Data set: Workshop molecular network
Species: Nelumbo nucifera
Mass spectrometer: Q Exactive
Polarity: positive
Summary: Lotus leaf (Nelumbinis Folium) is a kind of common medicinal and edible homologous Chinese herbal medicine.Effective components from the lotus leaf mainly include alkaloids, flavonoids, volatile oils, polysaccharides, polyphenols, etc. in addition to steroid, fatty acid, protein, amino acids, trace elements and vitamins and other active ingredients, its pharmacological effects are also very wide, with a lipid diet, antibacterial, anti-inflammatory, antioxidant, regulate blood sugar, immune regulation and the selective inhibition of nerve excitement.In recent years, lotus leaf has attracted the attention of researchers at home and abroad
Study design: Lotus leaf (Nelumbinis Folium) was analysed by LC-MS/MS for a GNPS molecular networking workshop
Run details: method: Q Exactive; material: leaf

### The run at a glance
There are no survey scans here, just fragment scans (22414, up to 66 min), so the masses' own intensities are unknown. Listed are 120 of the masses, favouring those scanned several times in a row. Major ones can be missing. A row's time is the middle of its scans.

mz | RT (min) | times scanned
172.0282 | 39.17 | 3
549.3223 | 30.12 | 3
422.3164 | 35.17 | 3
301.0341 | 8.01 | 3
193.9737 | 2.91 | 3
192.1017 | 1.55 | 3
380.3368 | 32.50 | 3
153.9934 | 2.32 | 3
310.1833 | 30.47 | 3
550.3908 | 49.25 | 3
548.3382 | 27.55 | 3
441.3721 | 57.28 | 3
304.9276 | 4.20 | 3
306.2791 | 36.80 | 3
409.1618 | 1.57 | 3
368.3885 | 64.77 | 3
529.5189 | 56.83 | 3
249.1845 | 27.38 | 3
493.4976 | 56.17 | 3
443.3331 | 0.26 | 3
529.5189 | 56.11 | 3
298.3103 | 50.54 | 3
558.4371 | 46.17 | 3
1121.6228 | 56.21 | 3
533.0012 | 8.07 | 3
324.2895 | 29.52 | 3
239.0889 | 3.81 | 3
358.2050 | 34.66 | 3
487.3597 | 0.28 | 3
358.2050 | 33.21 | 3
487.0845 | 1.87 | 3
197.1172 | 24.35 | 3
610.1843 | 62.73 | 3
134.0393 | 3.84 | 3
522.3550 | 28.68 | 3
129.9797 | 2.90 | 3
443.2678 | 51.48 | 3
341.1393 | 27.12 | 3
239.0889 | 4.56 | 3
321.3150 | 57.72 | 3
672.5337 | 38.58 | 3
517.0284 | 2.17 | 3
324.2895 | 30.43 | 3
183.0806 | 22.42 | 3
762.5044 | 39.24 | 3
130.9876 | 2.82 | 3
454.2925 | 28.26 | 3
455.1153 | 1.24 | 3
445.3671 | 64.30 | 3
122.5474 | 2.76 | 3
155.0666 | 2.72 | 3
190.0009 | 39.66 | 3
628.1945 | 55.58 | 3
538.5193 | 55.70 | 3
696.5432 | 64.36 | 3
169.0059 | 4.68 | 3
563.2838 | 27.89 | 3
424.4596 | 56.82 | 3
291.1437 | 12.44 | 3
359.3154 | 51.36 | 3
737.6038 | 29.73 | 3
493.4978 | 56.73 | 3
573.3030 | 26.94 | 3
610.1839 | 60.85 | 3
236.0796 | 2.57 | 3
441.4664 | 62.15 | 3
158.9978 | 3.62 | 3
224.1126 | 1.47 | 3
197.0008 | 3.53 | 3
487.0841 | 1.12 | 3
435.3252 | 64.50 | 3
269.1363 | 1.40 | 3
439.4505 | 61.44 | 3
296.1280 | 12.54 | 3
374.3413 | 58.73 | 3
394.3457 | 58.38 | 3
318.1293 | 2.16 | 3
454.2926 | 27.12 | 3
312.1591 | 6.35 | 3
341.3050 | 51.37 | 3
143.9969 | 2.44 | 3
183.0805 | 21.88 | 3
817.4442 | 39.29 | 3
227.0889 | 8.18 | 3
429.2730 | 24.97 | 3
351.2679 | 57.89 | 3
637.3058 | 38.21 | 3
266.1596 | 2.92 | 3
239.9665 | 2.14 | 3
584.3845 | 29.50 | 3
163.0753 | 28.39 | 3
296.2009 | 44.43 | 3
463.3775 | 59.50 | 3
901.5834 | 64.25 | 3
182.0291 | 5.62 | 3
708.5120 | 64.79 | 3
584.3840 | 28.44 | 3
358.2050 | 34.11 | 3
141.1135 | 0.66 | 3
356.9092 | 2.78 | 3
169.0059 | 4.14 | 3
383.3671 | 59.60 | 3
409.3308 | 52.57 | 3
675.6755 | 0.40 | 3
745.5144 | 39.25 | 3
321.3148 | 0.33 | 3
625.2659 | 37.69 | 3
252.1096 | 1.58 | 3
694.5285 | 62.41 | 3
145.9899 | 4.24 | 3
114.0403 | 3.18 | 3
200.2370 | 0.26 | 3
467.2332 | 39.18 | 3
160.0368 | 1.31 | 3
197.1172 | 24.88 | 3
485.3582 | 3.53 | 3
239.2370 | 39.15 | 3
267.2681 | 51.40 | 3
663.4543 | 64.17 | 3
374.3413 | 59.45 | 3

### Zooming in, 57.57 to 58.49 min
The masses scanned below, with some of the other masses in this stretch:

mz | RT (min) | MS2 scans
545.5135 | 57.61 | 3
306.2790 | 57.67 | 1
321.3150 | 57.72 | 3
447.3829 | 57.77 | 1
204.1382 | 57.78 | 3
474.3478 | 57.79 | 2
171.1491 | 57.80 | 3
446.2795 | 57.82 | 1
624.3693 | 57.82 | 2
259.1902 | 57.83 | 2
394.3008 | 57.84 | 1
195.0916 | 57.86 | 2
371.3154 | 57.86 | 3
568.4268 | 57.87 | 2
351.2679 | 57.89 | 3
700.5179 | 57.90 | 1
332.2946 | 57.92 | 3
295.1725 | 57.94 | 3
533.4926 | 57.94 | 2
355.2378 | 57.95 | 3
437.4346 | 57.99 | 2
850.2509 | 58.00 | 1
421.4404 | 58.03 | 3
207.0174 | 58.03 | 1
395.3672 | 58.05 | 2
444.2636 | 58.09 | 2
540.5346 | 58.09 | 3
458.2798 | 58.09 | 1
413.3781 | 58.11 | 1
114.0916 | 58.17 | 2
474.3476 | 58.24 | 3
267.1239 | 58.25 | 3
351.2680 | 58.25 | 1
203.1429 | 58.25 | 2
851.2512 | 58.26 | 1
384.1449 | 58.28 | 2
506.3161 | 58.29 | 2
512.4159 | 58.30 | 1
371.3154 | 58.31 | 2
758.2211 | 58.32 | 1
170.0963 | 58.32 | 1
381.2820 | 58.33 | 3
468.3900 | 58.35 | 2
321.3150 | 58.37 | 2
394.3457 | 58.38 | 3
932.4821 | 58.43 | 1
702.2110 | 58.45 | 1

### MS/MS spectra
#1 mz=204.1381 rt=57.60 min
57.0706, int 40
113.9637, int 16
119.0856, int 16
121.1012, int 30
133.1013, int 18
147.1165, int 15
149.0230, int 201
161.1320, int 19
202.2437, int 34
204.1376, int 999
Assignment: Tentative composition C13H18NO+.

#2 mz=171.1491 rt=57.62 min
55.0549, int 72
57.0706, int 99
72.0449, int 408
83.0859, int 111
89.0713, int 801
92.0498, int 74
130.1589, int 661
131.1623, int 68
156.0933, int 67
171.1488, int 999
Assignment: Tentatively 3-Cyclohexyl-1,1-dimethylurea, CN(C)C(=O)NC1CCCCC1 (C9H18N2O, [M+H]+).
Annotated peaks:
171.1488 C9H19N2O+ (precursor)
92.0498 C6H6N+
89.0713 C3H9N2O+ (loss of C6H10)
83.0859 C6H11+ (loss of C3H8N2O)
72.0449 C3H6NO+ (loss of C6H13N)
57.0706 C4H9+
55.0549 C4H7+
Candidates for C9H18N2O [M+H]+, with the chance of each:
3-Cyclohexyl-1,1-dimethylurea, CN(C)C(=O)NC1CCCCC1 0.51
something else 0.49

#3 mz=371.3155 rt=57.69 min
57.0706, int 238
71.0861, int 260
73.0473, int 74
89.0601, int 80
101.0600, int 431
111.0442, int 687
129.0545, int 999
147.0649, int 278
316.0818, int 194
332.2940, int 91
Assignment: [M+H]+ of C22H42O4. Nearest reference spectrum Di(2-ethylhexyl) adipate, CCCCC(CC)COC(=O)CCCCC(=O)OCC(CC)CCCC; the fit is partial, so an isomer is as likely. Class: Fatty Acyls.
Annotated peaks:
147.0649 C6H11O4+
129.0545 C6H9O3+
111.0442 C6H7O2+
101.0600 C5H9O2+
71.0861 C5H11+
57.0706 C4H9+

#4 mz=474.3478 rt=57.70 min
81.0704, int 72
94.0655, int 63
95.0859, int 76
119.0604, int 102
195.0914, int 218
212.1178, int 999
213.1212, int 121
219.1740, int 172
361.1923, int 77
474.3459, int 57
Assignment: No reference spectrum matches. Ranked ion formulas (unconfirmed): C31H44N3O+, score 0.25. Small ions: 119.0604 C7H7N2+, 95.0859 C7H11+, 94.0655 C6H8N+, 81.0704 C6H9+.

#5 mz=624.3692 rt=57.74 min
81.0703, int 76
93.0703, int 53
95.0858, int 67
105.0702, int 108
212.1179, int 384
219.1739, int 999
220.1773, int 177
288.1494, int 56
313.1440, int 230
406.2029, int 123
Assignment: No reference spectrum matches. No formula scored well. Small ions: 105.0702 C8H9+, 95.0858 C7H11+, 93.0703 C7H9+, 81.0703 C6H9+.

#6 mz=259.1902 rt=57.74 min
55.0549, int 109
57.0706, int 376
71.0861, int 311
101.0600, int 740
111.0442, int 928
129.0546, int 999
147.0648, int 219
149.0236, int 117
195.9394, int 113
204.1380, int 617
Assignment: Likely Mono(2-ethylhexyl) adipate, CCCCC(CC)COC(=O)CCCCC(=O)O or a close isomer (C14H26O4, [M+H]+). Likely class: Fatty Acyls.
Annotated peaks:
147.0648 C6H11O4+
129.0546 C6H9O3+
111.0442 C6H7O2+
101.0600 C5H9O2+
71.0861 C5H11+
57.0706 C4H9+
55.0549 C4H7+
Candidates for C14H26O4 [M+H]+, with the chance of each:
Mono(2-ethylhexyl) adipate, CCCCC(CC)COC(=O)CCCCC(=O)O 0.19
Diisobutyl adipate, CC(C)COC(=O)CCCCC(=O)OCC(C)C 0.04
something else 0.77

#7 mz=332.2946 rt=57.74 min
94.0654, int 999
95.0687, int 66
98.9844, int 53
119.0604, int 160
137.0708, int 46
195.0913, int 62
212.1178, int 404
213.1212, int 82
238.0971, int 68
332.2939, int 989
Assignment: [M+H]+ of C22H37NO; a weak lead is N-phenylhexadecanamide, CCCCCCCCCCCCCCCC(=O)Nc1ccccc1 or something close to it.
Annotated peaks:
332.2939 C22H38NO+ (precursor)
94.0654 C6H8N+

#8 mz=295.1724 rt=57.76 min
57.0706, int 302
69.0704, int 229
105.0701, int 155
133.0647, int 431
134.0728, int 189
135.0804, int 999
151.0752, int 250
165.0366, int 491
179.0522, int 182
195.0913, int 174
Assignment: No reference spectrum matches. Ranked ion formulas (unconfirmed): C17H27O2S+, score 0.42. Small ions: 135.0804 C9H11O+, 133.0647 C9H9O+, 105.0701 C8H9+, 69.0704 C5H9+.

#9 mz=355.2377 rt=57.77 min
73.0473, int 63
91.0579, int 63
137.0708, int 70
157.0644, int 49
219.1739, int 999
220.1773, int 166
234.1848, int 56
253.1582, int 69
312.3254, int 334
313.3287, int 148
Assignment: [M+H]+ of C22H30N2O2; a weak lead is 1-[(3,5-ditert-butyl-4-hydroxyphenyl)methyl]-3-phenylurea, CC(C)(C)c1cc(CNC(=O)Nc2ccccc2)cc(C(C)(C)C)c1O or something close to it. Likely class: Benzene and substituted derivatives.
Annotated peaks:
253.1582 C18H21O+
234.1848 C15H24NO+
219.1739 C15H23O+
157.0644 C11H9O+
137.0708 C7H9N2O+
Candidates for C22H30N2O2 [M+H]+, with the chance of each:
1-[(3,5-ditert-butyl-4-hydroxyphenyl)methyl]-3-phenylurea, CC(C)(C)c1cc(CNC(=O)Nc2ccccc2)cc(C(C)(C)C)c1O 0.25
something else 0.75

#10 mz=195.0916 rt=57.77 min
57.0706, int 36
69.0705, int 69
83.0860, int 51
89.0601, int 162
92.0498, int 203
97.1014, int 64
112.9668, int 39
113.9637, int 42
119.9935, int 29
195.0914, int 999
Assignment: Composition C13H11N2+; not identified further.

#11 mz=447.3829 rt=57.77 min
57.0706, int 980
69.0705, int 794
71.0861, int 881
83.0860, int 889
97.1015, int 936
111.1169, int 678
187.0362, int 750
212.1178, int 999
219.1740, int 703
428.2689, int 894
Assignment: Likely formula C29H50O3 ([M+H]+, ion C29H51O3+).
Annotated peaks:
219.1740 C15H23O+
111.1169 C8H15+
97.1015 C7H13+
83.0860 C6H11+
71.0861 C5H11+
69.0705 C5H9+
57.0706 C4H9+
Candidates for C29H50O3 [M+H]+, with the chance of each:
Tocopherylquinone, CC1=C(C)C(=O)C(CCC(C)(O)CCCC(C)CCCC(C)CCCC(C)C)=C(C)C1=O 0.06
Cc1c(O)c(C)c2c(c1CO)OC(C)(CCCC(C)CCCC(C)CCCC(C)C)CC2 0.06
CC1=C(C)C2=C(CCC(C)(CCCC(C)CCCC(C)CCCC(C)C)O2)C(C)(O)C1=O 0.03
something else 0.85

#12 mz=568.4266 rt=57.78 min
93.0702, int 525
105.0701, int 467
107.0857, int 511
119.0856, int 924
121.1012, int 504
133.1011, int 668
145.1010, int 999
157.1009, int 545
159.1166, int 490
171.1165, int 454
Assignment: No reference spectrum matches. No formula scored well. Small ions: 159.1166 C12H15+, 157.1009 C12H13+, 145.1010 C11H13+, 133.1011 C10H13+, 121.1012 C9H13+, 119.0856 C9H11+, 107.0857 C8H11+, 105.0701 C8H9+, 93.0702 C7H9+.

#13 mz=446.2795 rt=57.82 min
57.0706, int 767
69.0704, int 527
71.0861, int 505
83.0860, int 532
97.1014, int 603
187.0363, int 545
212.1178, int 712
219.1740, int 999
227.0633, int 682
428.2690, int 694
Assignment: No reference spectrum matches. No formula scored well. Neutral losses: H2O to 428.2690. Small ions: 97.1014 C7H13+, 83.0860 C6H11+, 71.0861 C5H11+.

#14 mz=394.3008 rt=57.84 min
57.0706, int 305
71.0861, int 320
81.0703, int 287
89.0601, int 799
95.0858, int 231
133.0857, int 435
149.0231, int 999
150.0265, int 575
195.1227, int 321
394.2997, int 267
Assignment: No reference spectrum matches. No formula scored well. Small ions: 149.0231 C8H5O3+, 133.0857 C6H13O3+, 95.0858 C7H11+, 89.0601 C4H9O2+, 81.0703 C6H9+.

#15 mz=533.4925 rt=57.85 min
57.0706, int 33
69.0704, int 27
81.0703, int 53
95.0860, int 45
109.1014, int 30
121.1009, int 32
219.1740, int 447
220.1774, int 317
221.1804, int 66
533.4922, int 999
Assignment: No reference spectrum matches. No formula scored well. Small ions: 121.1009 C9H13+, 109.1014 C8H13+, 95.0860 C7H11+, 81.0703 C6H9+, 69.0704 C5H9+.

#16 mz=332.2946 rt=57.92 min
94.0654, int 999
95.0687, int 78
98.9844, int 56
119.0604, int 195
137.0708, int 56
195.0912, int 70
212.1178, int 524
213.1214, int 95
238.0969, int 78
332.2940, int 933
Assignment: [M+H]+ of C22H37NO; a weak lead is N-phenylhexadecanamide, CCCCCCCCCCCCCCCC(=O)Nc1ccccc1 or something close to it.
Annotated peaks:
332.2940 C22H38NO+ (precursor)
94.0654 C6H8N+

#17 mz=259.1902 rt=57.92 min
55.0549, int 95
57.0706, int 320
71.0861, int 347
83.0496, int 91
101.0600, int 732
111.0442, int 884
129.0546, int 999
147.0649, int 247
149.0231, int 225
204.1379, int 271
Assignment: Likely Mono(2-ethylhexyl) adipate, CCCCC(CC)COC(=O)CCCCC(=O)O or a close isomer (C14H26O4, [M+H]+). Likely class: Fatty Acyls.
Annotated peaks:
147.0649 C6H11O4+
129.0546 C6H9O3+
111.0442 C6H7O2+
101.0600 C5H9O2+
83.0496 C5H7O+
71.0861 C5H11+
57.0706 C4H9+
55.0549 C4H7+
Candidates for C14H26O4 [M+H]+, with the chance of each:
Mono(2-ethylhexyl) adipate, CCCCC(CC)COC(=O)CCCCC(=O)O 0.20
Diisobutyl adipate, CC(C)COC(=O)CCCCC(=O)OCC(C)C 0.04
something else 0.76

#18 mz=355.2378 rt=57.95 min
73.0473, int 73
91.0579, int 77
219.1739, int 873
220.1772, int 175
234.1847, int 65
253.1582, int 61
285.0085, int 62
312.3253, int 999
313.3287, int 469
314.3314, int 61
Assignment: Composition C22H31N2O2+; not identified further. Much of the strong signal is not assigned to this ion.

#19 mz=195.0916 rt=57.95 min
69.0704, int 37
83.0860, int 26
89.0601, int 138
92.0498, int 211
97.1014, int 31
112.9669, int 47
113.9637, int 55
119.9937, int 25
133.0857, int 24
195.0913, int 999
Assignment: Tentative composition C13H11N2+.

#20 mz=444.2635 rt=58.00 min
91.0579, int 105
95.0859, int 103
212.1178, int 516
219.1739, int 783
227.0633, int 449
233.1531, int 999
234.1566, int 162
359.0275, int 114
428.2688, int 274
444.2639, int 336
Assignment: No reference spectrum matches. No formula scored well. Small ions: 95.0859 C7H11+.

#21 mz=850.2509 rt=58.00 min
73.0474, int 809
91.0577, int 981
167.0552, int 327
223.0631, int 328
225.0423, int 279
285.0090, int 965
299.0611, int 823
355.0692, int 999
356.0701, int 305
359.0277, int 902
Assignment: Reads as siloxane background ion.

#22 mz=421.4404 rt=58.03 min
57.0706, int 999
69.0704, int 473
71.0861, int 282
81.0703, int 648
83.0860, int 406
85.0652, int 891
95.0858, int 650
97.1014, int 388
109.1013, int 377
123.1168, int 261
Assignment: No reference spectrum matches. No formula scored well. Small ions: 123.1168 C9H15+, 109.1013 C8H13+, 97.1014 C7H13+, 95.0858 C7H11+, 85.0652 C5H9O+, 83.0860 C6H11+, 81.0703 C6H9+, 71.0861 C5H11+.

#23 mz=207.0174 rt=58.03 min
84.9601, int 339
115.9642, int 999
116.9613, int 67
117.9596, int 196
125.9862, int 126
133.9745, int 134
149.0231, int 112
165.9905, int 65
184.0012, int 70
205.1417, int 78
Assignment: Reads as inorganic or metal-containing ion.

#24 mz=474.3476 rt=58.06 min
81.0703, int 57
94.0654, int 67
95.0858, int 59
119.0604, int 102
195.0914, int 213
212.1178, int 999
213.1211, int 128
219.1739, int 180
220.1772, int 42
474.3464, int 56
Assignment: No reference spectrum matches. No formula scored well. Small ions: 119.0604 C7H7N2+, 95.0858 C7H11+, 94.0654 C6H8N+, 81.0703 C6H9+.

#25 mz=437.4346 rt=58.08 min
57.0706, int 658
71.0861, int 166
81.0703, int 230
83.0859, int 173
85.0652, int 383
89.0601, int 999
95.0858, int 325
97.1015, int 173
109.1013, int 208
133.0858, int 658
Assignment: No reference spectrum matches. No formula scored well. Small ions: 133.0858 C6H13O3+, 109.1013 C8H13+, 97.1015 C7H13+, 95.0858 C7H11+, 89.0601 C4H9O2+, 85.0652 C5H9O+, 83.0859 C6H11+, 81.0703 C6H9+, 71.0861 C5H11+.

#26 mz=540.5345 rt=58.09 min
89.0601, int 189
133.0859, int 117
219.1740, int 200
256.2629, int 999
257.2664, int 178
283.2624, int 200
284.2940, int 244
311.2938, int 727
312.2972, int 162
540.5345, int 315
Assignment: Composition C34H70NO3+; not identified further.

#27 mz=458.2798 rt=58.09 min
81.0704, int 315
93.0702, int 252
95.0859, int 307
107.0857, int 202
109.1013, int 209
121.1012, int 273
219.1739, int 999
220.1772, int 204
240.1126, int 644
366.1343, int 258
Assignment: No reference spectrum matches. No formula scored well. Small ions: 121.1012 C9H13+, 109.1013 C8H13+, 107.0857 C8H11+, 95.0859 C7H11+, 93.0702 C7H9+, 81.0704 C6H9+.

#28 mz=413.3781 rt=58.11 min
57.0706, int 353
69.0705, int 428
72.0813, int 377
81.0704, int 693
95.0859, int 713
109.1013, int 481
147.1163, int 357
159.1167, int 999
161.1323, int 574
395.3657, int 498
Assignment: Composition C29H49O+; not identified further. Likely class: Steroids and steroid derivatives.
Annotated peaks:
161.1323 C12H17+
159.1167 C12H15+
147.1163 C11H15+
109.1013 C8H13+
95.0859 C7H11+
81.0704 C6H9+
69.0705 C5H9+
57.0706 C4H9+
Candidates for C29H52O3 [M+H-2H2O]+, with the chance of each:
CCC(CCC(C)C1CCC2C3CC(O)C4(O)CC(O)CCC4(C)C3CCC12C)C(C)C 0.06
CCC(CCC(C)C1CCC2C3C(O)CC4(O)CC(O)CCC4(C)C3CCC12C)C(C)C 0.04
something else 0.90

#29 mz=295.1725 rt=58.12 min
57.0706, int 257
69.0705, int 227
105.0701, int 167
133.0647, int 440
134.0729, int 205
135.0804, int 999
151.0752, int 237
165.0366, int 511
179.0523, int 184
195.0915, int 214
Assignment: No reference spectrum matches. Ranked ion formulas (unconfirmed): C17H27O2S+, score 0.88. If C17H27O2S+: fragments: 179.0523 C10H11OS+, 165.0366 C9H9OS+, 151.0752 C9H11O2+, 135.0804 C9H11O+, 133.0647 C9H9O+, 105.0701 C8H9+, 69.0705 C5H9+, 57.0706 C4H9+.

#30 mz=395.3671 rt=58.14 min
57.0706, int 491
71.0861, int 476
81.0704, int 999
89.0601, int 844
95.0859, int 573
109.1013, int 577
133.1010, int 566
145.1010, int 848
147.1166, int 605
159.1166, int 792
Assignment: Tentative composition C29H47+.
Annotated peaks:
159.1166 C12H15+
147.1166 C11H15+
145.1010 C11H13+
133.1010 C10H13+
109.1013 C8H13+
95.0859 C7H11+
81.0704 C6H9+
71.0861 C5H11+
57.0706 C4H9+

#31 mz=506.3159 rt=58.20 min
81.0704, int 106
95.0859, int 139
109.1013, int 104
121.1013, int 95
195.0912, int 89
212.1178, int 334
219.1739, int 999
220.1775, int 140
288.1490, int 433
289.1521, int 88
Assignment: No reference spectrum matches. No formula scored well. Small ions: 121.1013 C9H13+, 109.1013 C8H13+, 95.0859 C7H11+, 81.0704 C6H9+.

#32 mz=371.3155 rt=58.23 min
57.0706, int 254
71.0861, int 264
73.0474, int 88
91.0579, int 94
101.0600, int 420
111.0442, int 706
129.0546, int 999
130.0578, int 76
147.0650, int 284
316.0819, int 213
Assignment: Tentative: Di(2-ethylhexyl) adipate (C22H42O4, [M+H]+), C(CCC(=O)OCC(CC)CCCC)CC(=O)OCC(CC)CCCC, or a close isomer. Belongs to Fatty Acyls.
Annotated peaks:
147.0650 C6H11O4+
129.0546 C6H9O3+
111.0442 C6H7O2+
101.0600 C5H9O2+
71.0861 C5H11+
57.0706 C4H9+

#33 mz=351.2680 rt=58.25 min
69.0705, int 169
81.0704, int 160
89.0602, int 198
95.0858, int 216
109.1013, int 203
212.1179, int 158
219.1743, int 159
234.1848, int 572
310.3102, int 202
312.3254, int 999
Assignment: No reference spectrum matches. No formula scored well. Small ions: 109.1013 C8H13+, 95.0858 C7H11+, 89.0602 C4H9O2+, 81.0704 C6H9+.

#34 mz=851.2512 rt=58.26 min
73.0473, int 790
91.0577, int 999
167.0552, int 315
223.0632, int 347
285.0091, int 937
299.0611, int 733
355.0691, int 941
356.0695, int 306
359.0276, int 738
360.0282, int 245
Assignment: Reads as siloxane background ion.

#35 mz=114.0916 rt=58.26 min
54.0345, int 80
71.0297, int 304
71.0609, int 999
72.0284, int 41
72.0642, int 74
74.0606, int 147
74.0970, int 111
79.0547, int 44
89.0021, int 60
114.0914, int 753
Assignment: Likely formula C6H11NO ([M+H]+, ion C6H12NO+). Much of the strong signal is not assigned to this ion.

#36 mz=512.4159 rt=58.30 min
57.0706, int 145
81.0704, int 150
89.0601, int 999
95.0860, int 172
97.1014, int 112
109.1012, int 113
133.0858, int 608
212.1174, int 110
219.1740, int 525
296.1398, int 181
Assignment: Tentative composition C26H58NO8+.
Annotated peaks:
219.1740 C15H23O+
133.0858 C6H13O3+
109.1012 C8H13+
97.1014 C7H13+
95.0860 C7H11+
89.0601 C4H9O2+
81.0704 C6H9+
57.0706 C4H9+
Candidates for C26H54O8 [M+NH4]+, with the chance of each:
Dodecylheptaglycol, CCCCCCCCCCCCOCCOCCOCCOCCOCCOCCOCCO 0.35
something else 0.65

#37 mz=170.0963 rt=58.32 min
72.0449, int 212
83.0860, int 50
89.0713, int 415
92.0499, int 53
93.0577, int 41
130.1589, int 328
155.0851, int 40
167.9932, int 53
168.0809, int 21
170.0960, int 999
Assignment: Composition C12H12N+; not identified further.

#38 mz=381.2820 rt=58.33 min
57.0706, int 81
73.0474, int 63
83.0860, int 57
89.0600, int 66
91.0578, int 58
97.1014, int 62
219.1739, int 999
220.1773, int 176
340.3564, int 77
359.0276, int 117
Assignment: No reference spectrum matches. No formula scored well. Small ions: 97.1014 C7H13+, 89.0600 C4H9O2+, 83.0860 C6H11+.

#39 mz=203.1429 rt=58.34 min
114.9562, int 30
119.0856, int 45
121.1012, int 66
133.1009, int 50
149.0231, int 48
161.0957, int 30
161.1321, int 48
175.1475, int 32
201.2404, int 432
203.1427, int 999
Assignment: Tentative composition C14H19O+.

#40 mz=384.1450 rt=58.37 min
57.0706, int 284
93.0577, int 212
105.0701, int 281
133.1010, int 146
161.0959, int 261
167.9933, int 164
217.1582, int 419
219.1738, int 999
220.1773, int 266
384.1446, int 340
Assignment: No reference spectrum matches. No formula scored well. Small ions: 161.0959 C11H13O+, 133.1010 C10H13+, 105.0701 C8H9+.

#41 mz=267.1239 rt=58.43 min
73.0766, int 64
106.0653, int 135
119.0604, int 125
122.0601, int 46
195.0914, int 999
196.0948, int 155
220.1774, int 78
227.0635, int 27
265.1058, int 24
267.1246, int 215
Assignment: C15H15N4O+ fits the precursor's mass; [M+H]+ of C15H14N4O. Structure not assigned.
Annotated peaks:
267.1246 C15H15N4O+ (precursor)
195.0914 C13H11N2+ (loss of C2H4N2O)
122.0601 C7H8NO+
119.0604 C7H7N2+
106.0653 C7H8N+
73.0766 C3H9N2+

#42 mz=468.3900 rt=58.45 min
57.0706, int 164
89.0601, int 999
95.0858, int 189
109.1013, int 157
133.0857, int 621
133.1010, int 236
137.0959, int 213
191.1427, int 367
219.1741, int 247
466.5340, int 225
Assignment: Tentative composition C24H54NO7+. This spectrum alone may not be enough to confirm it.
Annotated peaks:
219.1741 C15H23O+
191.1427 C13H19O+
137.0959 C9H13O+
133.1010 C10H13+
109.1013 C8H13+
95.0858 C7H11+
57.0706 C4H9+

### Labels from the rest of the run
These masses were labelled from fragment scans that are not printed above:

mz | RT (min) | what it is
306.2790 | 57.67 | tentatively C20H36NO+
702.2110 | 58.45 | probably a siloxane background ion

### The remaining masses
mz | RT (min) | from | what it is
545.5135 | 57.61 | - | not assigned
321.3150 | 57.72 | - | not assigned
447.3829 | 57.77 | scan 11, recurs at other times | probably C29H50O3 [M+H]+ (perhaps background, or a peak's tail)
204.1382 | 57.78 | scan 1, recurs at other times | tentatively C13H18NO+ (perhaps background, or a peak's tail)
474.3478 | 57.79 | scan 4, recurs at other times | not assigned (perhaps background, or a peak's tail)
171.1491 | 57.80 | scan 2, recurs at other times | tentatively 3-Cyclohexyl-1,1-dimethylurea, C9H18N2O [M+H]+ (perhaps background, or a peak's tail)
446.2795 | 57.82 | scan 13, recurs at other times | not assigned (perhaps background, or a peak's tail)
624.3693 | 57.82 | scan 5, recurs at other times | not assigned (perhaps background, or a peak's tail)
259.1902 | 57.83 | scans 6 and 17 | likely Mono(2-ethylhexyl) adipate or an isomer, C14H26O4 [M+H]+, usually a lab contaminant
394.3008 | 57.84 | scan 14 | not assigned
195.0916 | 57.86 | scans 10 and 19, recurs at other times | probably C13H11N2+ (perhaps background, or a peak's tail)
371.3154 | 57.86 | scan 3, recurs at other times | tentatively Di(2-ethylhexyl) adipate or an isomer, C22H42O4 [M+H]+, usually a lab contaminant (perhaps background, or a peak's tail)
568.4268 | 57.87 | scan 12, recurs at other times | not assigned (perhaps background, or a peak's tail)
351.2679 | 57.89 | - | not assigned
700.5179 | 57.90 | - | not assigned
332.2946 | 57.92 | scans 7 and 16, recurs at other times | tentatively N-phenylhexadecanamide or an isomer, C22H37NO [M+H]+, usually a lab contaminant (perhaps background, or a peak's tail)
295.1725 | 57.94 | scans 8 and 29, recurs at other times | not assigned (perhaps background, or a peak's tail)
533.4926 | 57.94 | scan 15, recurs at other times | not assigned (perhaps background, or a peak's tail)
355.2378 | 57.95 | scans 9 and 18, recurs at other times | tentatively 1-[(3,5-ditert-butyl-4-hydroxyphenyl)methyl]-3-phenylurea or an isomer, C22H30N2O2 [M+H]+ (perhaps background, or a peak's tail)
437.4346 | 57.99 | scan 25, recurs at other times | not assigned (perhaps background, or a peak's tail)
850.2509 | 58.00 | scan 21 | probably a siloxane background ion
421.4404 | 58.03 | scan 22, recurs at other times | not assigned (perhaps background, or a peak's tail)
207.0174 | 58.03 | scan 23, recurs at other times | probably an inorganic or metal-containing ion (perhaps background, or a peak's tail)
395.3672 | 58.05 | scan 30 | tentatively C29H47+
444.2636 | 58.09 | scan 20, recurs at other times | not assigned (perhaps background, or a peak's tail)
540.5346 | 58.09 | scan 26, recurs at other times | probably C34H70NO3+ (perhaps background, or a peak's tail)
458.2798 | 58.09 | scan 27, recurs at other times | not assigned (perhaps background, or a peak's tail)
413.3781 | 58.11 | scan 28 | C29H49O+
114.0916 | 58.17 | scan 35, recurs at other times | probably C6H11NO [M+H]+ (the spectrum may be mixed) (perhaps background, or a peak's tail)
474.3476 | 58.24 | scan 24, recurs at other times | not assigned (perhaps background, or a peak's tail)
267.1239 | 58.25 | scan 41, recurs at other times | probably C15H14N4O [M+H]+ (perhaps background, or a peak's tail)
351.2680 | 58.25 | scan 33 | not assigned
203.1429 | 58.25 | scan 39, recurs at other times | tentatively C14H19O+ (perhaps background, or a peak's tail)
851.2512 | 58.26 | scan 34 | probably a siloxane background ion
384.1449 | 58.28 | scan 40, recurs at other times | not assigned (perhaps background, or a peak's tail)
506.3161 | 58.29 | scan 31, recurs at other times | not assigned (perhaps background, or a peak's tail)
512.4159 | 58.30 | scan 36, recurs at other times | tentatively C26H58NO8+ (perhaps background, or a peak's tail)
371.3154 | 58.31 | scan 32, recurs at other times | tentatively Di(2-ethylhexyl) adipate or an isomer, C22H42O4 [M+H]+, usually a lab contaminant (perhaps background, or a peak's tail)
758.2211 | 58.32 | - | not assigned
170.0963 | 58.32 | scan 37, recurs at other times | probably C12H12N+ (perhaps background, or a peak's tail)
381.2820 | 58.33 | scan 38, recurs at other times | not assigned (perhaps background, or a peak's tail)
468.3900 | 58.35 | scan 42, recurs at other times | tentatively C24H54NO7+ (perhaps background, or a peak's tail)
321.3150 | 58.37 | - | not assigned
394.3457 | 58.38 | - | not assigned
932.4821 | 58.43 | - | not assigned